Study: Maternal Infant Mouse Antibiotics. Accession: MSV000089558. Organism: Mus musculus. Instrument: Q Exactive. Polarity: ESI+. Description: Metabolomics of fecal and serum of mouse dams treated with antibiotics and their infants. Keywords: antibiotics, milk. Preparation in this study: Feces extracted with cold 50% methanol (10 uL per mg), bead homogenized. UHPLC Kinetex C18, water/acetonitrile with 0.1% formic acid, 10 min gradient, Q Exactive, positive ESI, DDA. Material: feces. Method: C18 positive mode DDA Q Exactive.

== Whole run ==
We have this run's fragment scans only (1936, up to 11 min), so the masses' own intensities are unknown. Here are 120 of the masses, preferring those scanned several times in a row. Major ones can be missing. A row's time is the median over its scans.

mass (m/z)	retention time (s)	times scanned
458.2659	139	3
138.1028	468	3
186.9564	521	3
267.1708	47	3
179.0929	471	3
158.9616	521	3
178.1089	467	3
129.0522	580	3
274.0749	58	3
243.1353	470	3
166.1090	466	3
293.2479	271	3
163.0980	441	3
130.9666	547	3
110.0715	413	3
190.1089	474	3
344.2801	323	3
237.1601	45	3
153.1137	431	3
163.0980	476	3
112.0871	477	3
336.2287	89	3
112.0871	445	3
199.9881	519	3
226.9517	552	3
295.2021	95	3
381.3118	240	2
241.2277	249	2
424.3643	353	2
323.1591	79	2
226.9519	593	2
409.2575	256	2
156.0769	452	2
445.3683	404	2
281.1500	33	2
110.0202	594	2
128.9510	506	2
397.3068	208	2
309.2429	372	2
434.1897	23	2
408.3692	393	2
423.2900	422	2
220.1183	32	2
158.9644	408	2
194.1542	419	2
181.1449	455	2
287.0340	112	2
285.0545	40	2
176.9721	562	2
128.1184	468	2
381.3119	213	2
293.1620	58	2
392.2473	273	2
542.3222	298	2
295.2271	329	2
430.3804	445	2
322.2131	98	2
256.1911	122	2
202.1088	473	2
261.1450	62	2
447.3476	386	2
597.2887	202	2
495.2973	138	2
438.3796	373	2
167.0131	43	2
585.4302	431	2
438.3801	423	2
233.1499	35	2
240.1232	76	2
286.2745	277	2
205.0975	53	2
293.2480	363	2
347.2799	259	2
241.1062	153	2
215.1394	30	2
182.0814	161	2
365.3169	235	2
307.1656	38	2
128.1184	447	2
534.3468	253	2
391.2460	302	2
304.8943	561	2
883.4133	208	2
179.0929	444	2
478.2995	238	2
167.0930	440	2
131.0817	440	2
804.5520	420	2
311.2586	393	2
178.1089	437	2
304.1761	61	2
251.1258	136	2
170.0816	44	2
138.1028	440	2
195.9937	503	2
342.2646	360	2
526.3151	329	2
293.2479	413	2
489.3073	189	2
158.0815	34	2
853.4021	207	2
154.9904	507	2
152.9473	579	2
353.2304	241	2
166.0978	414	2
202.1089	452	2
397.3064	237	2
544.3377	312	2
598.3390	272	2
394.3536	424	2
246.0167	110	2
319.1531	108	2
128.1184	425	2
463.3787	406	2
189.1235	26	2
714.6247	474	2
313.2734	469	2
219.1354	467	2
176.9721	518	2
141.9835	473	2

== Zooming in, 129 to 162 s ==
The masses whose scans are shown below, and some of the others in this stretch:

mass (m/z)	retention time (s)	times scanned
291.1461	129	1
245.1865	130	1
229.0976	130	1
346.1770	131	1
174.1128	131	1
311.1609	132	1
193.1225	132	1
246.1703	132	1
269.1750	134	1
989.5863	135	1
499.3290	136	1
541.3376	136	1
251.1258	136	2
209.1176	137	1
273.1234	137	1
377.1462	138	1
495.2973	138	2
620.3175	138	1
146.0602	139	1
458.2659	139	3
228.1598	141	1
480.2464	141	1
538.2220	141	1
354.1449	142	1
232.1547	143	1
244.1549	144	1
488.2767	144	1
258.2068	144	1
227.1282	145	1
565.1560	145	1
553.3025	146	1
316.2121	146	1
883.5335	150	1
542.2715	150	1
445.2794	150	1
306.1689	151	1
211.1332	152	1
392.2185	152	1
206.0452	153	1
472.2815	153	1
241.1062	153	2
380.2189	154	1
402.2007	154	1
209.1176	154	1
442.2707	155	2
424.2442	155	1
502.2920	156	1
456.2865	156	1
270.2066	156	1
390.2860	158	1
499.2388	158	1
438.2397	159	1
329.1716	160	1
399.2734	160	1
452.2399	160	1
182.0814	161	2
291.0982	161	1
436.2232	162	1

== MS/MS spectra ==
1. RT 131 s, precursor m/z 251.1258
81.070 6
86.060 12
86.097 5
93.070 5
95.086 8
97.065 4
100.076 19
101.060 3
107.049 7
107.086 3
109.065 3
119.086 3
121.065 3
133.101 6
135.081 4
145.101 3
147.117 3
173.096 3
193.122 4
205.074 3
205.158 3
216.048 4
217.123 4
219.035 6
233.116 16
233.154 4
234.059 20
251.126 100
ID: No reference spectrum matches. No formula scored well. Mass differences fit H2O to 233.116. By mass alone: 121.065 C8H9O+, 109.065 C7H9O+, 107.086 C8H11+, 101.060 C5H9O2+, 100.076 C5H10NO+, 97.065 C6H9O+, 95.086 C7H11+, 93.070 C7H9+, 86.097 C5H12N+, 86.060 C4H8NO+, 81.070 C6H9+.

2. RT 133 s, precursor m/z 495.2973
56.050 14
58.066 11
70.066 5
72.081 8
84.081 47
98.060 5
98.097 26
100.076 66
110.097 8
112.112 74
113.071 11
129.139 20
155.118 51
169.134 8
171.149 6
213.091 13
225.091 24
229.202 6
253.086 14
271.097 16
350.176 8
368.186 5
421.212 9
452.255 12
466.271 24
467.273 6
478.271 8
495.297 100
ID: Ion C28H39N4O4+, likely [M+H]+ of C28H38N4O4; structure open. Estimated probability 0.95. Class: Macrolactams.
Possible structures for C28H38N4O4 [M+H]+ (probability):
  O=C1CC2NCCCNCCCCN(CCCN1)C(=O)CCc1ccc(O)c(c1)Oc1ccc2cc1 (in silico) 0.17
  O=C1CC2NCCCNCCCCN(CCCN1)C(=O)C(Cc1ccc(O)cc1)c1cc2ccc1O (in silico) 0.03
  something else 0.80
Annotated peaks:
  56.050 C3H6N+
  58.066 C3H8N+
  70.066 C4H8N+
  72.081 C4H10N+
  84.081 C5H10N+
  98.060 C5H8NO+
  98.097 C6H12N+
  100.076 C5H10NO+
  110.097 C7H12N+
  112.112 C7H14N+
  113.071 C5H9N2O+
  129.139 C7H17N2+
  155.118 C8H15N2O+
  169.134 C9H17N2O+
  171.149 C9H19N2O+
  213.091 C14H13O2+
  225.091 C15H13O2+
  229.202 C11H25N4O+
  253.086 C16H13O3+
  271.097 C16H15O4+
  350.176 C22H24NO3+ loss of C6H15N3O
  368.186 C22H26NO4+ loss of C6H13N3
  421.212 C25H29N2O4+ loss of C3H10N2
  452.255 C26H34N3O4+ loss of C2H5N
  466.271 C27H36N3O4+ loss of CH3N
  478.271 C28H36N3O4+ loss of NH3
  495.297 C28H39N4O4+ (precursor)

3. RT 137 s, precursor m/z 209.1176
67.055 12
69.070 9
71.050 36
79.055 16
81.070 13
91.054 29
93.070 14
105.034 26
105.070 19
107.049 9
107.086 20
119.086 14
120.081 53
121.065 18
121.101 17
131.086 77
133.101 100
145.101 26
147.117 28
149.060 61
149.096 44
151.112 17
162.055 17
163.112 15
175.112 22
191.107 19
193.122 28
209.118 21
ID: The ion is best explained as C12H17O3+.
Annotated peaks:
  67.055 C5H7+ loss of C7H10O3
  69.070 C5H9+ loss of C7H8O3
  71.050 C4H7O+ loss of C8H10O2
  79.055 C6H7+ loss of C6H10O3
  81.070 C6H9+ loss of C6H8O3
  91.054 C7H7+ loss of C5H10O3
  93.070 C7H9+ loss of C5H8O3
  105.034 C7H5O+ loss of C5H12O2
  105.070 C8H9+ loss of C4H8O3
  107.049 C7H7O+ loss of C5H10O2
  107.086 C8H11+ loss of C4H6O3
  119.086 C9H11+ loss of C3H6O3
  121.065 C8H9O+ loss of C4H8O2
  131.086 C10H11+ loss of C2H6O3
  133.101 C10H13+ loss of C2H4O3
  145.101 C11H13+ loss of CH2O2 + H2O
  147.117 C11H15+ loss of CH2O3
  149.060 C9H9O2+ loss of C3H8O
  149.096 C10H13O+ loss of C2H4O2
  151.112 C10H15O+ loss of C2H2O2
  163.112 C11H15O+ loss of CH2O2
  191.107 C12H15O2+ loss of H2O
  209.118 C12H17O3+ (precursor)

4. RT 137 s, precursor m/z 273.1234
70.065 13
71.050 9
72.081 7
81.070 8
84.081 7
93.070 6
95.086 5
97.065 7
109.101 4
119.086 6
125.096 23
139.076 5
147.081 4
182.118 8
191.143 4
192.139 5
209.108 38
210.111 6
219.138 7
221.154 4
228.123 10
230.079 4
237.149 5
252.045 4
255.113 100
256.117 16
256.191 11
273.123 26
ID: Ion C15H17N2O3+, likely [M+H]+ of C15H16N2O3; structure open. Estimated probability 0.91.
Annotated peaks:
  70.065 C4H8N+
  71.050 C4H7O+
  72.081 C4H10N+
  81.070 C6H9+ loss of C9H8N2O3
  84.081 C5H10N+ loss of C10H7NO3
  93.070 C7H9+ loss of C8H8N2O3
  95.086 C7H11+ loss of C8H6N2O3
  97.065 C6H9O+ loss of C9H8N2O2
  109.101 C8H13+ loss of C7H4N2O3
  119.086 C9H11+ loss of C6H6N2O3
  125.096 C8H13O+ loss of C7H4N2O2
  139.076 C8H11O2+ loss of C7H6N2O
  147.081 C10H11O+ loss of C5H6N2O2
  209.108 C14H13N2+ loss of CH2O2 + H2O
  255.113 C15H15N2O2+ loss of H2O
  273.123 C15H17N2O3+ (precursor)

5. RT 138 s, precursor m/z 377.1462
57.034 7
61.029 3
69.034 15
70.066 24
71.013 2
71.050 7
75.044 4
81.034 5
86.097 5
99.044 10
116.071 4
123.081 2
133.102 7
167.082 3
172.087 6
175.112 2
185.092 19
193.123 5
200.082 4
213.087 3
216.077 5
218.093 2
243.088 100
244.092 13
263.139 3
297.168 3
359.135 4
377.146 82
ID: [M+H]+ of C17H20N4O6. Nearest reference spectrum Riboflavin, OC(C(O)CO)C(O)Cn1c2nc(=O)nc(O)c-2nc2cc(C)c(C)cc21; the fit is partial, so an isomer is as likely. Belongs to Organoheterocyclic compounds > Pteridines and derivatives.
Annotated peaks:
  57.034 C3H5O+
  61.029 C2H5O2+
  69.034 C4H5O+
  71.013 C3H3O2+
  71.050 C4H7O+
  75.044 C3H7O2+
  81.034 C5H5O+
  99.044 C5H7O2+
  172.087 C10H10N3+
  200.082 C11H10N3O+ loss of C6H11NO5
  216.077 C11H10N3O2+ loss of C6H11NO4
  218.093 C11H12N3O2+ loss of C6H9NO4
  243.088 C12H11N4O2+ loss of C5H10O4
  359.135 C17H19N4O5+ loss of H2O
  377.146 C17H21N4O6+ (precursor)

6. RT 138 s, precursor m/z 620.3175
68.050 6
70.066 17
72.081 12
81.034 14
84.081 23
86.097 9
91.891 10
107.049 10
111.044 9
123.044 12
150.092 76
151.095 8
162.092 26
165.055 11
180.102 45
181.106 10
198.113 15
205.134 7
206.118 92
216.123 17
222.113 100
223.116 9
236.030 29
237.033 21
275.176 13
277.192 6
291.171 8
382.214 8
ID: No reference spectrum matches. No formula scored well. By mass alone: 150.092 C9H12NO+, 123.044 C7H7O2+, 111.044 C6H7O2+, 107.049 C7H7O+, 86.097 C5H12N+, 84.081 C5H10N+, 81.034 C5H5O+, 72.081 C4H10N+, 70.066 C4H8N+, 68.050 C4H6N+.

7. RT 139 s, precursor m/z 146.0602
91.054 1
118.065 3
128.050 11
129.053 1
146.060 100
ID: Composition C9H8NO+; not identified further. Estimated probability 1.00. Class: Isoquinolines and derivatives.
Annotated peaks:
  91.054 C7H7+ loss of C2HNO
  118.065 C8H8N+ loss of CO
  128.050 C9H6N+ loss of H2O
  146.060 C9H8NO+ (precursor)

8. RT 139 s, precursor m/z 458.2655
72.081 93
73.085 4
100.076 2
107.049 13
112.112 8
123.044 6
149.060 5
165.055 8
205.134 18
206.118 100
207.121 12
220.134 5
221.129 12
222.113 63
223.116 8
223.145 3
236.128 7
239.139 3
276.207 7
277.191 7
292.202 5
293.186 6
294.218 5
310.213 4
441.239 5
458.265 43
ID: Ion C25H36N3O5+, likely [M+H]+ of C25H35N3O5; structure open. Estimated probability 0.99. Class: Phenols.
Possible structures for C25H35N3O5 [M+H]+ (probability):
  NCCCCN(CCCNC(=O)CCc1ccc(O)cc1)C(=O)CCc1ccc(O)c(O)c1 (in silico) 0.10
  NCCCCN(CCCNC(=O)CCc1ccc(O)c(O)c1)C(=O)CCc1ccc(O)cc1 (in silico) 0.06
  something else 0.84
Annotated peaks:
  72.081 C4H10N+
  107.049 C7H7O+
  112.112 C7H14N+
  123.044 C7H7O2+
  149.060 C9H9O2+
  165.055 C9H9O3+
  205.134 C12H17N2O+
  206.118 C12H16NO2+
  220.134 C13H18NO2+
  221.129 C12H17N2O2+
  222.113 C12H16NO3+
  236.128 C13H18NO3+
  276.207 C16H26N3O+ loss of C9H10O4
  277.191 C16H25N2O2+ loss of C9H11NO3
  292.202 C16H26N3O2+ loss of C9H10O3
  293.186 C16H25N2O3+ loss of C9H11NO2
  294.218 C16H28N3O2+ loss of C9H8O3
  441.239 C25H33N2O5+ loss of NH3
  458.265 C25H36N3O5+ (precursor)

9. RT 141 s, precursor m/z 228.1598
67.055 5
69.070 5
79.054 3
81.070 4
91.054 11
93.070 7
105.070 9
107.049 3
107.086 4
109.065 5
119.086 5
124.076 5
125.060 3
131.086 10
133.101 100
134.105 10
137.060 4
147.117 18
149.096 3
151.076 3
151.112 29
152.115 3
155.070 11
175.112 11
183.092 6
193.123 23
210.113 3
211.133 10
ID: Composition C12H22NO3+; not identified further. Estimated probability 1.00.
Annotated peaks:
  67.055 C5H7+ loss of C7H15NO3
  69.070 C5H9+ loss of C7H13NO3
  91.054 C7H7+
  93.070 C7H9+ loss of C5H13NO3
  105.070 C8H9+
  109.065 C7H9O+ loss of C5H13NO2
  119.086 C9H11+
  131.086 C10H11+
  133.101 C10H13+
  147.117 C11H15+
  151.112 C10H15O+ loss of C2H7NO2
  155.070 C8H11O3+ loss of C4H11N
  175.112 C12H15O+ loss of 2 H2O + NH3
  193.123 C12H17O2+ loss of H2O + NH3
  211.133 C12H19O3+ loss of NH3

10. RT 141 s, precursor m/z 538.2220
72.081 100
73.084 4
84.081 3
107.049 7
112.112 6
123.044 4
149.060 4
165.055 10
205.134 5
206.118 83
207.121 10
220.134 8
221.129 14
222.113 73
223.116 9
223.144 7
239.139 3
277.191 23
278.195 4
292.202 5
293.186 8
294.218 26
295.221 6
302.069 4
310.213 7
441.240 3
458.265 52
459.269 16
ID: Ion C25H36N3O8S+, likely [M+H]+ of C25H35N3O8S; structure open. Estimated probability 0.93.
Annotated peaks:
  72.081 C4H10N+
  107.049 C7H7O+
  112.112 C7H14N+
  165.055 C9H9O3+
  205.134 C12H17N2O+
  206.118 C12H16NO2+
  220.134 C13H18NO2+
  221.129 C12H17N2O2+
  222.113 C12H16NO3+
  223.144 C12H19N2O2+
  277.191 C16H25N2O2+
  292.202 C16H26N3O2+
  293.186 C16H25N2O3+
  294.218 C16H28N3O2+
  310.213 C16H28N3O3+
  458.265 C25H36N3O5+ loss of SO3

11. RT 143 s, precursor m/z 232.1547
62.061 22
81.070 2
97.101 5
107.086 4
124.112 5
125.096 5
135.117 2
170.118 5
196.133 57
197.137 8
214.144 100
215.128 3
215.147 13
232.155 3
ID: Composition C11H22NO4+; not identified further. Estimated probability 1.00.
Annotated peaks:
  62.061 C2H8NO+ loss of C9H14O3
  97.101 C7H13+ loss of C4H9NO4
  124.112 C8H14N+ loss of C3H8O4
  125.096 C8H13O+ loss of C3H9NO3
  170.118 C9H16NO2+ loss of C2H6O2
  196.133 C11H18NO2+ loss of 2 H2O
  214.144 C11H20NO3+ loss of H2O
  232.155 C11H22NO4+ (precursor)

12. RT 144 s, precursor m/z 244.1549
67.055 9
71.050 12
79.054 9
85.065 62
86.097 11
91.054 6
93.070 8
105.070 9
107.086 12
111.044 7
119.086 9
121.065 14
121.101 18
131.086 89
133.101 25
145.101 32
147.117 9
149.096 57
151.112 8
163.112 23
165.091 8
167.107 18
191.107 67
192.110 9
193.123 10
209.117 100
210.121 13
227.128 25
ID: Composition C12H22NO4+; not identified further. Estimated probability 1.00. Class: Fatty Acyls.
Annotated peaks:
  67.055 C5H7+ loss of C7H15NO4
  71.050 C4H7O+ loss of C8H15NO3
  79.054 C6H7+ loss of C6H15NO4
  85.065 C5H9O+ loss of C7H13NO3
  91.054 C7H7+
  93.070 C7H9+ loss of C5H13NO4
  105.070 C8H9+
  107.086 C8H11+ loss of C4H11NO4
  111.044 C6H7O2+ loss of C6H15NO2
  119.086 C9H11+
  121.065 C8H9O+
  131.086 C10H11+
  133.101 C10H13+
  145.101 C11H13+
  147.117 C11H15+
  149.096 C10H13O+
  151.112 C10H15O+ loss of C2H7NO3
  163.112 C11H15O+
  165.091 C10H13O2+
  167.107 C10H15O2+ loss of C2H7NO2
  191.107 C12H15O2+ loss of 2 H2O + NH3
  209.117 C12H17O3+ loss of H2O + NH3
  227.128 C12H19O4+ loss of NH3

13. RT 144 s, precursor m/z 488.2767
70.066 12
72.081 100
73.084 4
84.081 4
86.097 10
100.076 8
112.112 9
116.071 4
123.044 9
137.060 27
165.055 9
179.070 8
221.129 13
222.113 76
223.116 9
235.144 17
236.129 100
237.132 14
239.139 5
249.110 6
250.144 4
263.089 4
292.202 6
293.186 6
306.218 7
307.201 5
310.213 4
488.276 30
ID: Composition C26H38N3O6+; not identified further. Estimated probability 0.98. Class: Phenols.
Annotated peaks:
  70.066 C4H8N+
  72.081 C4H10N+
  86.097 C5H12N+
  100.076 C5H10NO+
  112.112 C7H14N+
  123.044 C7H7O2+
  137.060 C8H9O2+
  165.055 C9H9O3+
  179.070 C10H11O3+
  221.129 C12H17N2O2+
  222.113 C12H16NO3+
  235.144 C13H19N2O2+
  236.129 C13H18NO3+
  239.139 C12H19N2O3+
  250.144 C14H20NO3+
  292.202 C16H26N3O2+ loss of C10H12O4
  293.186 C16H25N2O3+ loss of C10H13NO3
  306.218 C17H28N3O2+ loss of C9H10O4
  307.201 C17H27N2O3+ loss of C9H11NO3
  488.276 C26H38N3O6+ (precursor)

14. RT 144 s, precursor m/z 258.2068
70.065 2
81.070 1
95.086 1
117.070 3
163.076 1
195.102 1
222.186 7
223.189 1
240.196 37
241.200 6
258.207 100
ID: Ion C14H28NO3+, likely [M+H]+ of C14H27NO3; structure open. Estimated probability 0.94.
Possible structures for C14H27NO3 [M+H]+ (probability):
  CC1NC(CCCCCCCC(=O)O)CCC1O 0.21
  something else 0.79
Annotated peaks:
  70.065 C4H8N+ loss of C10H20O3
  117.070 C9H9+
  222.186 C14H24NO+ loss of 2 H2O
  240.196 C14H26NO2+ loss of H2O
  258.207 C14H28NO3+ (precursor)

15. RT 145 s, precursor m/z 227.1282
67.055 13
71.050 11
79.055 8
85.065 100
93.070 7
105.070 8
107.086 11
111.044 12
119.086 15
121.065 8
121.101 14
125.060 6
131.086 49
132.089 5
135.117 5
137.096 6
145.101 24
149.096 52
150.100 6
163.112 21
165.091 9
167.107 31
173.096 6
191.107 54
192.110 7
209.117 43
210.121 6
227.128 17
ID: Level 3: C12H18O4 | [M+H]+ | 12-hydroxyjasmonic acid or isomer | O=C(O)CC1CCC(=O)C1CC=CCCO. Compound class: Lipids and lipid-like molecules > Fatty Acyls.
Annotated peaks:
  67.055 C5H7+ loss of C7H12O4
  71.050 C4H7O+ loss of C8H12O3
  79.055 C6H7+ loss of C6H12O4
  85.065 C5H9O+ loss of C7H10O3
  93.070 C7H9+ loss of C5H10O4
  105.070 C8H9+ loss of C4H10O4
  111.044 C6H7O2+ loss of C6H12O2
  119.086 C9H11+ loss of C3H8O4
  125.060 C7H9O2+ loss of C5H10O2
  131.086 C10H11+
  137.096 C9H13O+ loss of C3H6O3
  145.101 C11H13+
  149.096 C10H13O+ loss of C2H6O3
  163.112 C11H15O+ loss of CH2O2 + H2O
  165.091 C10H13O2+ loss of C2H6O2
  167.107 C10H15O2+ loss of C2H4O2
  173.096 C12H13O+ loss of 3 H2O
  191.107 C12H15O2+ loss of 2 H2O
  209.117 C12H17O3+ loss of H2O
  227.128 C12H19O4+ (precursor)

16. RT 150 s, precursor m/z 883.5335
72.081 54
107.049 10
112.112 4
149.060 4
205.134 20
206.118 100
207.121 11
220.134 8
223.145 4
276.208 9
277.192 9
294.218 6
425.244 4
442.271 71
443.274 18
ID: Composition C50H71N6O8+; not identified further. Estimated probability 0.91.
Annotated peaks:
  72.081 C4H10N+
  107.049 C7H7O+
  149.060 C9H9O2+
  205.134 C12H17N2O+
  206.118 C12H16NO2+
  220.134 C13H18NO2+
  276.208 C16H26N3O+
  277.192 C16H25N2O2+
  294.218 C16H28N3O2+
  442.271 C25H36N3O4+

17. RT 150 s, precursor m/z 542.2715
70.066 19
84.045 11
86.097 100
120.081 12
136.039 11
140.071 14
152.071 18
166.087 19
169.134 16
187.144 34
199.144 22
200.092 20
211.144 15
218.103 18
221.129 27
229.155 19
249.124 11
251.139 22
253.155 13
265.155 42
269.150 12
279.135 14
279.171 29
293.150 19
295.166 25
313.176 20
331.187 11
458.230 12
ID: Ion C25H40N3O10+, likely [M+H]+ of C25H39N3O10; structure open. Estimated probability 0.92.
Possible structures for C25H39N3O10 [M+H]+ (probability):
  CC(C)CC(NC(=O)C(NCC(=O)C(O)C(O)C(O)CO)C(C)O)C(=O)NC(Cc1ccccc1)C(=O)O (in silico) 0.16
  CCC(C)C(NC(=O)C(NCC(=O)C(O)C(O)C(O)CO)C(C)O)C(=O)NC(Cc1ccccc1)C(=O)O (in silico) 0.03
  something else 0.81
Annotated peaks:
  70.066 C4H8N+
  84.045 C4H6NO+
  86.097 C5H12N+
  120.081 C8H10N+
  136.039 C7H6NO2+
  140.071 C7H10NO2+
  152.071 C8H10NO2+
  166.087 C9H12NO2+
  169.134 C9H17N2O+
  187.144 C9H19N2O2+
  199.144 C10H19N2O2+
  200.092 C9H14NO4+
  211.144 C11H19N2O2+
  218.103 C9H16NO5+
  221.129 C12H17N2O2+
  229.155 C11H21N2O3+
  249.124 C13H17N2O3+
  251.139 C13H19N2O3+
  253.155 C13H21N2O3+
  265.155 C14H21N2O3+
  269.150 C13H21N2O4+
  279.135 C14H19N2O4+
  279.171 C15H23N2O3+
  293.150 C15H21N2O4+
  295.166 C15H23N2O4+
  313.176 C15H25N2O5+
  331.187 C15H27N2O6+
  458.230 C24H32N3O6+

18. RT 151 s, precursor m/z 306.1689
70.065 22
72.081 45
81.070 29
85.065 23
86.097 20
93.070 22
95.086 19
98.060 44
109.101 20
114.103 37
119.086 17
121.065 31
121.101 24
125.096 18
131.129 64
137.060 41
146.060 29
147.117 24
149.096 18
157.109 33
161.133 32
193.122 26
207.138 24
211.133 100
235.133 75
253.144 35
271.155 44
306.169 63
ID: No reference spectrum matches. No formula scored well. By mass alone: 161.133 C12H17+, 157.109 C6H13N4O+, 149.096 C10H13O+, 147.117 C11H15+, 137.060 C8H9O2+, 131.129 C5H15N4+, 125.096 C8H13O+, 121.065 C8H9O+, 119.086 C9H11+, 114.103 C5H12N3+, 109.101 C8H13+, 98.060 C5H8NO+, 95.086 C7H11+, 93.070 C7H9+, 86.097 C5H12N+, 85.065 C5H9O+, 81.070 C6H9+, 72.081 C4H10N+, 70.065 C4H8N+.

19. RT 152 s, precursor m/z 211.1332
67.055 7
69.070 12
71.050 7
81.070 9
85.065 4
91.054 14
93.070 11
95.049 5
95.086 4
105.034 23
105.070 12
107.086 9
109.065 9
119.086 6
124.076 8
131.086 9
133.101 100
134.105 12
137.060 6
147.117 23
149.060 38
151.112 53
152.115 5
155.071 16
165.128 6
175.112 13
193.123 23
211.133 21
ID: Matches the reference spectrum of Jasmonic acid. Formula C12H18O3, ion [M+H]+, structure C(C=CCC)C1C(=O)CCC1CC(=O)O. (Lipids and lipid-like molecules > Fatty Acyls).
Annotated peaks:
  67.055 C5H7+ loss of C7H12O3
  69.070 C5H9+ (piece *CC=CCC)
  71.050 C4H7O+ loss of C8H12O2
  81.070 C6H9+ loss of C6H10O3
  85.065 C5H9O+ loss of C7H10O2
  91.054 C7H7+ loss of C5H12O3
  93.070 C7H9+ loss of C5H10O3
  95.049 C6H7O+ loss of C6H12O2
  95.086 C7H11+ loss of C5H8O3
  105.070 C8H9+ loss of C4H10O3
  107.086 C8H11+ loss of C4H8O3
  109.065 C7H9O+ loss of C5H10O2
  119.086 C9H11+ loss of C3H8O3
  131.086 C10H11+
  133.101 C10H13+ loss of C2H6O3
  137.060 C8H9O2+ loss of C4H10O
  147.117 C11H15+ loss of CH2O2 + H2O
  151.112 C10H15O+ (piece *C1CCC(=O)C1CC=CCC)
  155.071 C8H11O3+ (piece *CC1C(=O)CCC1CC(=O)O)
  165.128 C11H17O+ loss of CH2O2
  175.112 C12H15O+ loss of 2 H2O
  193.123 C12H17O2+ loss of H2O
  211.133 C12H19O3+ (precursor)

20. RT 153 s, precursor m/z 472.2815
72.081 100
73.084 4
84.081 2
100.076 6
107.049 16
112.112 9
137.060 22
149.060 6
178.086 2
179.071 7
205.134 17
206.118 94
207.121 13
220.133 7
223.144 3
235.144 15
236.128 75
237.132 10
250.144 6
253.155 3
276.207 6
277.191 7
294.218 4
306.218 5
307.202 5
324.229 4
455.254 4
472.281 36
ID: Ion C26H38N3O5+, likely [M+H]+ of C26H37N3O5; structure open. Estimated probability 0.94. Class: Phenols.
Possible structures for C26H37N3O5 [M+H]+ (probability):
  COc1cc(CCC(=O)NCCCN(CCCCN)C(=O)CCc2ccc(O)cc2)ccc1O (in silico) 0.12
  COc1cc(CCC(=O)N(CCCCN)CCCNC(=O)CCc2ccc(O)cc2)ccc1O (in silico) 0.05
  something else 0.83
Annotated peaks:
  72.081 C4H10N+
  100.076 C5H10NO+
  107.049 C7H7O+
  112.112 C7H14N+
  137.060 C8H9O2+
  149.060 C9H9O2+
  179.071 C10H11O3+
  205.134 C12H17N2O+
  206.118 C12H16NO2+
  220.133 C13H18NO2+
  235.144 C13H19N2O2+
  236.128 C13H18NO3+
  250.144 C14H20NO3+
  276.207 C16H26N3O+ loss of C10H12O4
  277.191 C16H25N2O2+ loss of C10H13NO3
  294.218 C16H28N3O2+ loss of C10H10O3
  306.218 C17H28N3O2+ loss of C9H10O3
  307.202 C17H27N2O3+ loss of C9H11NO2
  472.281 C26H38N3O5+ (precursor)

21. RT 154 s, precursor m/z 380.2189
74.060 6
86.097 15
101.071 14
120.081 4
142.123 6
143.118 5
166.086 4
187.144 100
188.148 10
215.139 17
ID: Ion C19H30N3O5+, likely [M+H]+ of C19H29N3O5; structure open. Estimated probability 1.00. Class: Polypeptides.
Possible structures for C19H29N3O5 [M+H]+ (probability):
  Thr-Ile-Phe, CCC(C)C(NC(=O)C(N)C(C)O)C(=O)NC(Cc1ccccc1)C(=O)O 0.44
  Thr-Leu-Phe, CC(C)CC(NC(=O)C(N)C(C)O)C(=O)NC(Cc1ccccc1)C(=O)O 0.07
  something else 0.49
Annotated peaks:
  74.060 C3H8NO+
  86.097 C5H12N+
  101.071 C4H9N2O+
  142.123 C8H16NO+
  143.118 C7H15N2O+
  187.144 C9H19N2O2+ loss of C10H11NO3
  215.139 C10H19N2O3+ loss of C9H11NO2

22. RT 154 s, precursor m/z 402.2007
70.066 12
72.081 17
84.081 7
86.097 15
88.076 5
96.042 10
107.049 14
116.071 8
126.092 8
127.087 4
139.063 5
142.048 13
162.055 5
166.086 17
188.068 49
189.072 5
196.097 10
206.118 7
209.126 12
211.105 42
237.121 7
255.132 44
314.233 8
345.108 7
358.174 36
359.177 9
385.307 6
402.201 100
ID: Appears at about the same time as scan 21, and the two masses fit one molecule, C19H29N3O5, as [M+H]+ there and [M+Na]+ here. Tentatively Ile-Thr-Phe, CCC(C)C(N)C(=O)NC(C(=O)NC(Cc1ccccc1)C(=O)O)C(C)O or a related isomer (C19H29N3O5, [M+Na]+). Estimated probability 0.52.
Annotated peaks:
  70.066 C4H8N+
  72.081 C4H10N+
  84.081 C5H10N+
  86.097 C5H12N+
  88.076 C4H10NO+
  96.042 C3H7NNaO+
  107.049 C7H7O+
  116.071 C5H10NO2+
  126.092 C7H12NO+
  127.087 C6H11N2O+
  142.048 C4H9NNaO3+
  162.055 C9H8NO2+
  166.086 C9H12NO2+
  188.068 C9H11NNaO2+
  196.097 C10H14NO3+
  206.118 C12H16NO2+ loss of C7H13N2NaO3
  209.126 C9H18N2NaO2+ loss of C10H11NO3
  211.105 C8H16N2NaO3+ loss of C11H13NO2
  237.121 C10H18N2NaO3+ loss of C9H11NO2
  255.132 C10H20N2NaO4+ loss of C9H9NO
  358.174 C17H25N3NaO4+ loss of C2H4O
  402.201 C19H29N3NaO5+ (precursor)

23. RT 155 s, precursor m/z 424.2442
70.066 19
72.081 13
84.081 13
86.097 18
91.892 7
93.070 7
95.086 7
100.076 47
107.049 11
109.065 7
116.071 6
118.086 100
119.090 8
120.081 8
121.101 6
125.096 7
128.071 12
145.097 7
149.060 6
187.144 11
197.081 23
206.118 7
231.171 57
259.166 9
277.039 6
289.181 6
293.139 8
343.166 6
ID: Ion C21H34N3O6+, likely [M+H]+ of C21H33N3O6; structure open. Estimated probability 0.90.
Annotated peaks:
  70.066 C4H8N+
  72.081 C4H10N+
  84.081 C5H10N+
  86.097 C5H12N+
  93.070 C7H9+
  95.086 C7H11+
  100.076 C5H10NO+
  107.049 C7H7O+
  109.065 C7H9O+
  116.071 C5H10NO2+
  118.086 C5H12NO2+
  120.081 C8H10N+
  125.096 C8H13O+
  128.071 C6H10NO2+
  145.097 C6H13N2O2+
  149.060 C9H9O2+
  187.144 C9H19N2O2+
  197.081 C10H13O4+
  206.118 C12H16NO2+
  231.171 C11H23N2O3+ loss of C10H11NO3
  259.166 C12H23N2O4+ loss of C9H11NO2
  289.181 C18H25O3+ loss of C3H9N3O3
  293.139 C16H21O5+ loss of C5H13N3O
  343.166 C19H23N2O4+

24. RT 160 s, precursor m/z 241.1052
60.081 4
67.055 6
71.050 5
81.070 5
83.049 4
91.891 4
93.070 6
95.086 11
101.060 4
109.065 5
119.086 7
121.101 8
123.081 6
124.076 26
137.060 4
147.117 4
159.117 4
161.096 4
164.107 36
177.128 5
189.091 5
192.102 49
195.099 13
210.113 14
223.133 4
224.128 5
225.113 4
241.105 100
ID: Composition C10H18NaO5+; not identified further. This ion alone may not settle the call.

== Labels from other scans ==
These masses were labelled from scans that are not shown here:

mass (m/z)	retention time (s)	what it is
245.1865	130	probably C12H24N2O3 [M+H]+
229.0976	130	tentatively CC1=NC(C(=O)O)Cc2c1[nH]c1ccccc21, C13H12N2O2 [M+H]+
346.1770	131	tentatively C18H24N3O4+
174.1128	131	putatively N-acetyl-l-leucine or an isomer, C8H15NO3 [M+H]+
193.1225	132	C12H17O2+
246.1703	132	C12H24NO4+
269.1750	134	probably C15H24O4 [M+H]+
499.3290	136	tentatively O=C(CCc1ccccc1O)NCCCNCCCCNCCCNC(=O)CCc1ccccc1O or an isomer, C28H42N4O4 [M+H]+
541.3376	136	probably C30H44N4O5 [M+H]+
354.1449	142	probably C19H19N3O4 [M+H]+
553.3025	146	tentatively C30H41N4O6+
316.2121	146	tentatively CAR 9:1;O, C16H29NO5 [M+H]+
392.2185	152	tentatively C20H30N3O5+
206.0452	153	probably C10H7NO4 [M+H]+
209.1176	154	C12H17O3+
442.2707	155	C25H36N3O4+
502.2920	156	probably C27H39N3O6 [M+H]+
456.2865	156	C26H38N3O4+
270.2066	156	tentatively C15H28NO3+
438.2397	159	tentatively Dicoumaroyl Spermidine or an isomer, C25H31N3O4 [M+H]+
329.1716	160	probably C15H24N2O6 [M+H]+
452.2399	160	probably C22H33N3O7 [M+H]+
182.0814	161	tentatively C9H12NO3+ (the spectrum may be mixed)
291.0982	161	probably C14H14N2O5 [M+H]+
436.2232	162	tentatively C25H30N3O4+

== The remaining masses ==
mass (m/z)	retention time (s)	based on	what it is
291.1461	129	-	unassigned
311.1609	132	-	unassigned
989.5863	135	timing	probably [2M+H]+ of the molecule that gives 495.2973 (C28H38N4O4)
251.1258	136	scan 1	unassigned
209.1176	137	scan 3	C12H17O3+
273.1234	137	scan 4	probably C15H16N2O3 [M+H]+
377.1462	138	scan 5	tentatively Riboflavin or an isomer, C17H20N4O6 [M+H]+
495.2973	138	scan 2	probably C28H38N4O4 [M+H]+
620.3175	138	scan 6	unassigned
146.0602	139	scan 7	C9H8NO+
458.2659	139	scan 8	probably C25H35N3O5 [M+H]+
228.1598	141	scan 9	C12H22NO3+
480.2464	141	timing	probably [M+Na]+ of the molecule that gives 458.2659 (C25H35N3O5)
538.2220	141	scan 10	probably C25H35N3O8S [M+H]+
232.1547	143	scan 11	C11H22NO4+
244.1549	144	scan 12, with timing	probably [M+NH4]+ of the molecule that gives 227.1282 (tentatively 12-hydroxyjasmonic acid or an isomer)
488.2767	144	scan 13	C26H38N3O6+
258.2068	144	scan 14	probably C14H27NO3 [M+H]+
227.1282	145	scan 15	tentatively 12-hydroxyjasmonic acid or an isomer, C12H18O4 [M+H]+
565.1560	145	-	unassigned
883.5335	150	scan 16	C50H71N6O8+
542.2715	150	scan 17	probably C25H39N3O10 [M+H]+
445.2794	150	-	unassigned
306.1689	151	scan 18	unassigned
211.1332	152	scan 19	putatively Jasmonic acid, C12H18O3 [M+H]+
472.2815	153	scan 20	probably C26H37N3O5 [M+H]+
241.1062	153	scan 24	probably C10H18NaO5+
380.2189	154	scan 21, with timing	probably [M+H]+ of the molecule that gives 402.2007 (tentatively Ile-Thr-Phe or an isomer)
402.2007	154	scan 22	tentatively Ile-Thr-Phe or an isomer, C19H29N3O5 [M+Na]+
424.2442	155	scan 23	probably C21H33N3O6 [M+H]+
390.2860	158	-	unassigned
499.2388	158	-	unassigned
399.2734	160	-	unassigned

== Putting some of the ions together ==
- At 138 s, 2 masses probably come from one molecule, C28H38N4O4: 495.2973 [M+H]+ and 989.5863 [2M+H]+.
- At 139 s, 2 masses probably come from one molecule, C25H35N3O5: 458.2659 [M+H]+ and 480.2464 [M+Na]+.
- At 145 s, 2 masses probably come from one molecule, tentatively 12-hydroxyjasmonic acid or an isomer (C12H18O4): 227.1282 [M+H]+ and 244.1549 [M+NH4]+.
- At 154 s, 2 masses probably come from one molecule, tentatively Ile-Thr-Phe or an isomer (C19H29N3O5): 402.2007 [M+Na]+ and 380.2189 [M+H]+.